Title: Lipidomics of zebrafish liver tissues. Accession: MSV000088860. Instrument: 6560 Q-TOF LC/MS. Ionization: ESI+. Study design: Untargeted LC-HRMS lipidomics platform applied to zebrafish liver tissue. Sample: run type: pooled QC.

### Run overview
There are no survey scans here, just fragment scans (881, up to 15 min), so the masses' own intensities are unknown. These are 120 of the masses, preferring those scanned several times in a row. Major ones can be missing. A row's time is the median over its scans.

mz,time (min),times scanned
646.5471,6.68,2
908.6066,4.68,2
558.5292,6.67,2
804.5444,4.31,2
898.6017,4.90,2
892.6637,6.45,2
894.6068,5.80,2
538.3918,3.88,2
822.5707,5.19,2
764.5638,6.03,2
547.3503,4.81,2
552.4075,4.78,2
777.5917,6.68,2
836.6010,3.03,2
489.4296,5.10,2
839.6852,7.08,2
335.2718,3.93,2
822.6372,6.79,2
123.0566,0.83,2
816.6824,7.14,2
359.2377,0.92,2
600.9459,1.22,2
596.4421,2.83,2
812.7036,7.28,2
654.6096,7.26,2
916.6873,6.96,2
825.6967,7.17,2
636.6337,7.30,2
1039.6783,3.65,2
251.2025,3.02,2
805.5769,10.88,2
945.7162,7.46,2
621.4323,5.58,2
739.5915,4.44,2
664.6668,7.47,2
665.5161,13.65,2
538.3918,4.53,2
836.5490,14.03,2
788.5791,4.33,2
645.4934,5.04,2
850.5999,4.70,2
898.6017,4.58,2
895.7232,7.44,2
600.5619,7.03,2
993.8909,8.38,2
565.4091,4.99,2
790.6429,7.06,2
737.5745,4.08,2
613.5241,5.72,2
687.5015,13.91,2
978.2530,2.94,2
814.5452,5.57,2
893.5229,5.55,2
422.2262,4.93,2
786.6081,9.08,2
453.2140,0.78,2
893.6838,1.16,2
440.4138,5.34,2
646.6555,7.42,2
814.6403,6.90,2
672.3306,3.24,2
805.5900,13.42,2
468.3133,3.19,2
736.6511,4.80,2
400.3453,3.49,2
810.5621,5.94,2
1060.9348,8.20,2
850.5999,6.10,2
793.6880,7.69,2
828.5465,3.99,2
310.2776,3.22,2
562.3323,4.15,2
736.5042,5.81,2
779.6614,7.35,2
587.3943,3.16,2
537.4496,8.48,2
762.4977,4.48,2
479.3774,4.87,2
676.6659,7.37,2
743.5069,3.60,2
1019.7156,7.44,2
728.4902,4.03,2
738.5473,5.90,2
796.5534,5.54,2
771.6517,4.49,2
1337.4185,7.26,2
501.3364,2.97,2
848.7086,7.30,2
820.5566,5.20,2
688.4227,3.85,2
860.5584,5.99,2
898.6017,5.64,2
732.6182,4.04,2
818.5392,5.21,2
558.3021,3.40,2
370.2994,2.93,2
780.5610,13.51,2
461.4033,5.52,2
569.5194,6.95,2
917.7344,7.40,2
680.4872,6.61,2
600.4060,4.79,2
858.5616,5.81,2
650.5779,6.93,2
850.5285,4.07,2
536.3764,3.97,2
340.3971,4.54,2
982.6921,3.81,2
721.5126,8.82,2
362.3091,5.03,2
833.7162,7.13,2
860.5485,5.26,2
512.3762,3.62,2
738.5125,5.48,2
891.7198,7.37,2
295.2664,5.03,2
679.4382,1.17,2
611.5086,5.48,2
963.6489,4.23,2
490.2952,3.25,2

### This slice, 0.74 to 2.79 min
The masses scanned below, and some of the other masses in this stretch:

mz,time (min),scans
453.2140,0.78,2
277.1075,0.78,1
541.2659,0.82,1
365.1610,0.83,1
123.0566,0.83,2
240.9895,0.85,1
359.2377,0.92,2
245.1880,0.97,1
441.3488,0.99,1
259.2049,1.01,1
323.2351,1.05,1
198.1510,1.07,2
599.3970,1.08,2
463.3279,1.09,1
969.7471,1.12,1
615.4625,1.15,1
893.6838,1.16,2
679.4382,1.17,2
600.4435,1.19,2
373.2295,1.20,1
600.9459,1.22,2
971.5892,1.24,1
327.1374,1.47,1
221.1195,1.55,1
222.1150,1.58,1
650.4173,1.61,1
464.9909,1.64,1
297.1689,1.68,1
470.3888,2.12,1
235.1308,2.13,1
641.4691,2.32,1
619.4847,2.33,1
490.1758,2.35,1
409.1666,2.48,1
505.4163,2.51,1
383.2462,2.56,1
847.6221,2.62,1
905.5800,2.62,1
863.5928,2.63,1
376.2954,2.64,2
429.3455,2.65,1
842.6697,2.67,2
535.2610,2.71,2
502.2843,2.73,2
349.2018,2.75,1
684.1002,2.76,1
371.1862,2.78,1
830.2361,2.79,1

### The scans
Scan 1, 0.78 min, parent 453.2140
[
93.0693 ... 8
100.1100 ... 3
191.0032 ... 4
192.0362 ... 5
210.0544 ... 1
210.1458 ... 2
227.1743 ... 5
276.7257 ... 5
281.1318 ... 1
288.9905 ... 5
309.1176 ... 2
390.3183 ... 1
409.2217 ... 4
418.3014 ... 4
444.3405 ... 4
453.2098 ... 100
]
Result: Precursor loses CO2 to 409.2217. By mass alone: 93.0693 C7H9+.

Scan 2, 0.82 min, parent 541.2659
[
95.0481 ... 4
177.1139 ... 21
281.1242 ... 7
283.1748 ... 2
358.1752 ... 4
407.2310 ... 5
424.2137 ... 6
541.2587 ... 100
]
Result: Tentative composition C22H46KO12+. Another ion of the same compound would help confirm this.

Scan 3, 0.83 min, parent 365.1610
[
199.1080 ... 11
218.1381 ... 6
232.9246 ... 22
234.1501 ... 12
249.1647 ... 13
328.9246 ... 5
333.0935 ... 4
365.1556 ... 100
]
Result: Tentative composition C14H30KO8+. Another ion of the same compound would help confirm this.

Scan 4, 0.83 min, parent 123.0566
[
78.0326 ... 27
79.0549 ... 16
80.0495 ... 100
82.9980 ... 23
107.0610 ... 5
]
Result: Likely formula C6H6N2O ([M+H]+, ion C6H7N2O+).
Chance of each structure for C6H6N2O [M+H]+:
  Nicotinamide, NC(=O)c1cccnc1: 0.48
  Isonicotinamide, NC(=O)c1ccncc1: 0.09
  4H-pyrrolo[1,2-e][1,2,5]oxadiazine, C1=NOc2cccn2C1: 0.05
  something else: 0.38
Assigned peaks:
  80.0495 = C5H6N+ (loss of HNCO)

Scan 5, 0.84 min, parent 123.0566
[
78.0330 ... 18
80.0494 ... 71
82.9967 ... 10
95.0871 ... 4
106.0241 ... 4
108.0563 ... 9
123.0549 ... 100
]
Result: Likely Nicotinamide, NC(=O)c1cccnc1 (C6H6N2O, [M+H]+). Likely class: Pyridines and derivatives.
Chance of each structure for C6H6N2O [M+H]+:
  Nicotinamide, NC(=O)c1cccnc1: 0.85
  something else: 0.15
Assigned peaks:
  123.0549 = precursor
  80.0494 = C5H6N+ (loss of HNCO)
  78.0330 = C5H4N+ (loss of CH3NO)

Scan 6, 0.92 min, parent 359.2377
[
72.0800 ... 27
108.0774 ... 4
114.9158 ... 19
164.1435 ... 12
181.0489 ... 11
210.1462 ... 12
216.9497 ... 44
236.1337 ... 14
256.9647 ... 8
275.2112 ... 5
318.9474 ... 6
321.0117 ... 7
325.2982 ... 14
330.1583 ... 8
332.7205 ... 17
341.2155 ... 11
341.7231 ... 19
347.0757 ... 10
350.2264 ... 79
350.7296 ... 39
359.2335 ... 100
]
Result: By mass alone: 164.1435 C11H18N+, 72.0800 C4H10N+.

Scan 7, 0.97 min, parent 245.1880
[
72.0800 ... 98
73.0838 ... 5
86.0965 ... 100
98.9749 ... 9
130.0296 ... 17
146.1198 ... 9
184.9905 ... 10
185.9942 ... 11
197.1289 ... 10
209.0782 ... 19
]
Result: Likely formula C12H24N2O3 ([M+H]+, ion C12H25N2O3+). Likely class: Carboxylic acids and derivatives.
Assigned peaks:
  197.1289 = C10H17N2O2+
  86.0965 = C5H12N+
  72.0800 = C4H10N+

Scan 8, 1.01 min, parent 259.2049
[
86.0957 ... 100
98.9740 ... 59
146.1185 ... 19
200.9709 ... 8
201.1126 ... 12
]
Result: Tentatively Leu-leu-ome, COC(=O)C(CC(C)C)NC(=O)C(N)CC(C)C or a related isomer (C13H26N2O3, [M+H]+). Likely class: Carboxylic acids and derivatives.
Assigned peaks:
  146.1185 = C7H16NO2+
  86.0957 = C5H12N+

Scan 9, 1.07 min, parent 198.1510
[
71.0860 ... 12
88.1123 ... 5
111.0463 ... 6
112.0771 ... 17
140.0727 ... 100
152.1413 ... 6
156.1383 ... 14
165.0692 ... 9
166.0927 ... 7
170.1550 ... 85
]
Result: Tentative composition C11H20NO2+. Another ion of the same compound would help confirm this.

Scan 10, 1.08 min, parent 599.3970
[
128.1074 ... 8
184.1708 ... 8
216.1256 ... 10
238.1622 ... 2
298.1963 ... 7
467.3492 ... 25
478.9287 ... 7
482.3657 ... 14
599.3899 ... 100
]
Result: Precursor loses C5H8O4 to 467.3492. By mass alone: 128.1074 C7H14NO+.

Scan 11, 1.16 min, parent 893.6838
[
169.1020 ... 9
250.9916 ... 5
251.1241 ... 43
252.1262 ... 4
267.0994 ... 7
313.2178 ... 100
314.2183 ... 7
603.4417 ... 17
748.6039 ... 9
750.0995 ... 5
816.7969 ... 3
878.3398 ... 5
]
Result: A weak lead: PE 46:6, C51H90NO8P, [M+NH4]+.
Assigned peaks:
  313.2178 = C21H29O2+
  267.0994 = C10H20O6P+
  169.1020 = C13H13+

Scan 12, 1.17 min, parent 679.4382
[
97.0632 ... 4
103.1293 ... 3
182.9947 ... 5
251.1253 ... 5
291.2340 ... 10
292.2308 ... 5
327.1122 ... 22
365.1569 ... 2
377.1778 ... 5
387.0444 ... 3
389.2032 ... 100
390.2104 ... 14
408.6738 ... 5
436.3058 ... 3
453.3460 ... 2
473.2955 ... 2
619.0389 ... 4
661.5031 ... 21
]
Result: Tentative composition C38H64O8P+. This scan alone may not settle the call. Much of the strong signal is not assigned to this ion.

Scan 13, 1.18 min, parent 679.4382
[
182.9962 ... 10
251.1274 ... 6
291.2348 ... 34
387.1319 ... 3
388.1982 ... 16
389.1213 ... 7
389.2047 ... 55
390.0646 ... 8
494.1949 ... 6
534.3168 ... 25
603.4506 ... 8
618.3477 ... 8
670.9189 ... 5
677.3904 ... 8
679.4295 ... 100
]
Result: Tentative composition C38H64O8P+.

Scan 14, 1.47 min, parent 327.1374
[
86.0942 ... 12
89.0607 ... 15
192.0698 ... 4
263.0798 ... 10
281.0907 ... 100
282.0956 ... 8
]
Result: Tentatively Ethyl 3-(4-acetamidobenzamido)benzoate, CCOC(=O)c1cccc(NC(=O)c2ccc(NC(C)=O)cc2)c1 or a related isomer (C18H18N2O4, [M+H]+). This scan alone may not settle the call.
Chance of each structure for C18H18N2O4 [M+H]+:
  Ethyl 3-(4-acetamidobenzamido)benzoate, CCOC(=O)c1cccc(NC(=O)c2ccc(NC(C)=O)cc2)c1: 0.09
  ethyl 3-[(3-acetamidobenzoyl)amino]benzoate, CCOC(=O)c1cccc(NC(=O)c2cccc(NC(C)=O)c2)c1: 0.08
  ethyl 4-[(3-acetamidobenzoyl)amino]benzoate, CCOC(=O)c1ccc(NC(=O)c2cccc(NC(C)=O)c2)cc1: 0.04
  something else: 0.79
Assigned peaks:
  281.0907 = C16H13N2O3+ (loss of C2H6O)
  263.0798 = C16H11N2O2+

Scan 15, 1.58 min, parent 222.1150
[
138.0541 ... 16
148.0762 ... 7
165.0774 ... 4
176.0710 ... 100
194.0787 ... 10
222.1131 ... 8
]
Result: Likely formula C12H15NO3 ([M+H]+, ion C12H16NO3+).
Chance of each structure for C12H15NO3 [M+H]+:
  ethyl 3-methyl-4-oxo-1,5,6,7-tetrahydroindole-2-carboxylate, CCOC(=O)c1[nH]c2c(c1C)C(=O)CCC2: 0.14
  something else: 0.86
Assigned peaks:
  222.1131 = precursor
  176.0710 = C10H10NO2+ (loss of C2H6O)
  148.0762 = C9H10NO+ (loss of C3H6O2)
  138.0541 = C7H8NO2+ (loss of C5H8O)

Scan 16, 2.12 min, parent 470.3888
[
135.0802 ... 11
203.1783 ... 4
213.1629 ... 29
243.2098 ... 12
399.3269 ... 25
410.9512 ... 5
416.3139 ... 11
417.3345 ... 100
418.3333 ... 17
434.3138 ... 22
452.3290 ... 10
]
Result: Tentative formulas, best first: C27H52NO5+, score 0.80. Under C27H52NO5+: fragment formulas: 418.3333 C26H44NO3+, 417.3345 C27H45O3+, 399.3269 C27H43O2+, 243.2098 C18H27+, 213.1629 C16H21+, 203.1783 C15H23+, 135.0802 C9H11O+.

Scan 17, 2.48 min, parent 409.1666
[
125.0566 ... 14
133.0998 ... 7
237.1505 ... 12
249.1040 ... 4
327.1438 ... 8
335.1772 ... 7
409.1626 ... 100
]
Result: Tentative composition C22H26NaO6+. Another ion of the same compound would help confirm this.

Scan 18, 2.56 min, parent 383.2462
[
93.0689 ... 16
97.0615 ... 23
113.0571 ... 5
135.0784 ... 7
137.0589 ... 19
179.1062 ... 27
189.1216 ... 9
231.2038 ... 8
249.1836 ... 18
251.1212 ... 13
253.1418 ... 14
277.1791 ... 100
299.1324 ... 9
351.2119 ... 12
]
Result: Tentative formulas, best first: C21H35O6+, score 0.56. Under C21H35O6+: assigned product ions: 277.1791 C17H25O3+, 253.1418 C14H21O4+, 249.1836 C16H25O2+, 179.1062 C11H15O2+, 137.0589 C8H9O2+, 93.0689 C7H9+.

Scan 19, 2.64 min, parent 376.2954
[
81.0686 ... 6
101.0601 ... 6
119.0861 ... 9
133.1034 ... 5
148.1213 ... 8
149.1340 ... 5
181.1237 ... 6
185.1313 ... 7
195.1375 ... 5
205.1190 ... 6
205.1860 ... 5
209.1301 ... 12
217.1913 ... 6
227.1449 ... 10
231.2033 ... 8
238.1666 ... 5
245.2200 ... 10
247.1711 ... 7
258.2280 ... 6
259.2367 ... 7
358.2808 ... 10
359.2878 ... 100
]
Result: By mass alone: 119.0861 C9H11+, 101.0601 C5H9O2+.

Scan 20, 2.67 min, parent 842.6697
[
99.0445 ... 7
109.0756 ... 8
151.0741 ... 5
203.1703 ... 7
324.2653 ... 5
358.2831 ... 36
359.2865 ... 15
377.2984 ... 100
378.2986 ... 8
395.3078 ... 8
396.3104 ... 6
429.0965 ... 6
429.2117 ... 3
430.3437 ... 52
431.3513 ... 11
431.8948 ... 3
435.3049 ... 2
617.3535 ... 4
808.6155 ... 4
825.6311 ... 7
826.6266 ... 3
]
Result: By mass alone: 109.0756 C6H9N2+, 99.0445 C5H7O2+.

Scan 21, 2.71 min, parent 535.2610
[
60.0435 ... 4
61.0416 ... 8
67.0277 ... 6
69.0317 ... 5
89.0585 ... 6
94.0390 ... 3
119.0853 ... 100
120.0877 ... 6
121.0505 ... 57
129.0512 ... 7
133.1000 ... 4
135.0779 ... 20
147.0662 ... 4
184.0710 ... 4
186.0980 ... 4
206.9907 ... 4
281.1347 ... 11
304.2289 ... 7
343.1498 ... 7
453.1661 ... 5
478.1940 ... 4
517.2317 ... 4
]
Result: By mass alone: 119.0853 C9H11+, 89.0585 C4H9O2+.

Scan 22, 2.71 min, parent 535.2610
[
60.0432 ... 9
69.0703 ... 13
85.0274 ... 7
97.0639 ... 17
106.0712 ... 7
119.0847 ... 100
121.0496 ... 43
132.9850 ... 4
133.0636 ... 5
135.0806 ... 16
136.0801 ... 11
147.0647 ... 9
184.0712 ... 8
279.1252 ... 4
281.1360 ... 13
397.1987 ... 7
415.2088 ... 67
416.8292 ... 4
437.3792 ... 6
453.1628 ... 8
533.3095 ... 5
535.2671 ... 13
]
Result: By mass alone: 135.0806 C9H11O+, 119.0847 C9H11+, 69.0703 C5H9+.

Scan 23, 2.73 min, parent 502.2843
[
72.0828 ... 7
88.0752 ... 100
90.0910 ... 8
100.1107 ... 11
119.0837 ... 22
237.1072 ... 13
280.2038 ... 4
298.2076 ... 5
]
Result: By mass alone: 90.0910 C4H12NO+, 88.0752 C4H10NO+.

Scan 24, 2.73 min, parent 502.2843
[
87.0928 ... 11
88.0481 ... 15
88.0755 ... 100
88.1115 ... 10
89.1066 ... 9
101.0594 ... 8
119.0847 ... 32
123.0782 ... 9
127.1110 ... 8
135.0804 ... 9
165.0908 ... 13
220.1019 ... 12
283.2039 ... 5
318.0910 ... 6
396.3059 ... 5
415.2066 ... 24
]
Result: By mass alone: 119.0847 C9H11+, 89.1066 C4H13N2+, 88.1115 C5H14N+, 88.0755 C4H10NO+.

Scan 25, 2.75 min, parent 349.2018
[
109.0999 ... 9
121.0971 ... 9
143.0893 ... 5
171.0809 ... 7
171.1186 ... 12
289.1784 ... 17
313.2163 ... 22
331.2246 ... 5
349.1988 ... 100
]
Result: Tentative composition C18H30NaO5+.

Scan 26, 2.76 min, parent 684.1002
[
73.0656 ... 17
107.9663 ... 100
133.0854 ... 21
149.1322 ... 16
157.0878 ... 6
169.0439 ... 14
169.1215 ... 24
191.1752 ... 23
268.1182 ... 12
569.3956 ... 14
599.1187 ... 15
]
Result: By mass alone: 149.1322 C11H17+, 73.0656 C4H9O+.

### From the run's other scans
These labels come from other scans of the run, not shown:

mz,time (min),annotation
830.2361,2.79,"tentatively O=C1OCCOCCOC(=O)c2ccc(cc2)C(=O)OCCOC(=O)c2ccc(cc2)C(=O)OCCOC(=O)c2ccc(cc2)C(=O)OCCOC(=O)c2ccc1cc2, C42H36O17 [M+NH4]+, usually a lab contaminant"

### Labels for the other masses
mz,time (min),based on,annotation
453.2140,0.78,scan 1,unassigned
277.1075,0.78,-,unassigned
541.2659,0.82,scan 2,tentatively C22H46KO12+
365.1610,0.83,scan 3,tentatively C14H30KO8+
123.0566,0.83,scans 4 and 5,"likely Nicotinamide, C6H6N2O [M+H]+"
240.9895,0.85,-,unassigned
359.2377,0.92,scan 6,unassigned
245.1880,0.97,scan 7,probably C12H24N2O3 [M+H]+
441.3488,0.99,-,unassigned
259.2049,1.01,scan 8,"tentatively Leu-leu-ome or an isomer, C13H26N2O3 [M+H]+"
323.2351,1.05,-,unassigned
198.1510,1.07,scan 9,tentatively C11H20NO2+
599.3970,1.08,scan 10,unassigned
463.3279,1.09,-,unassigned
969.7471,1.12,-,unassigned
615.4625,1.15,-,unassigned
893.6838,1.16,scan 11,"tentatively PE 46:6, C51H90NO8P [M+NH4]+"
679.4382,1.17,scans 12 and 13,tentatively C38H64O8P+ (the spectrum may be mixed)
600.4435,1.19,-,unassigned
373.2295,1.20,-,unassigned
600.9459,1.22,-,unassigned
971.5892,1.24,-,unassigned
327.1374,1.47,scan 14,"tentatively Ethyl 3-(4-acetamidobenzamido)benzoate or an isomer, C18H18N2O4 [M+H]+"
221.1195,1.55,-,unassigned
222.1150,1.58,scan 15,probably C12H15NO3 [M+H]+
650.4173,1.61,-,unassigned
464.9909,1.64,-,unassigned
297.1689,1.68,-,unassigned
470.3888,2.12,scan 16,unassigned
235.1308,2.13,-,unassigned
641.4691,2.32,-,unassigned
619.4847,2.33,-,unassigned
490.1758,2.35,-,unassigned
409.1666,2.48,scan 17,tentatively C22H26NaO6+
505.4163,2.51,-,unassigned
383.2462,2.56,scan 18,unassigned
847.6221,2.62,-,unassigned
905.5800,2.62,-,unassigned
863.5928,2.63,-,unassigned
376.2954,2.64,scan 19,unassigned
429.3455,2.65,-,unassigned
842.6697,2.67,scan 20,unassigned
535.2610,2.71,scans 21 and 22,unassigned
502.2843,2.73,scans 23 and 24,unassigned
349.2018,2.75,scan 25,tentatively C18H30NaO5+
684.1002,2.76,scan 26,unassigned
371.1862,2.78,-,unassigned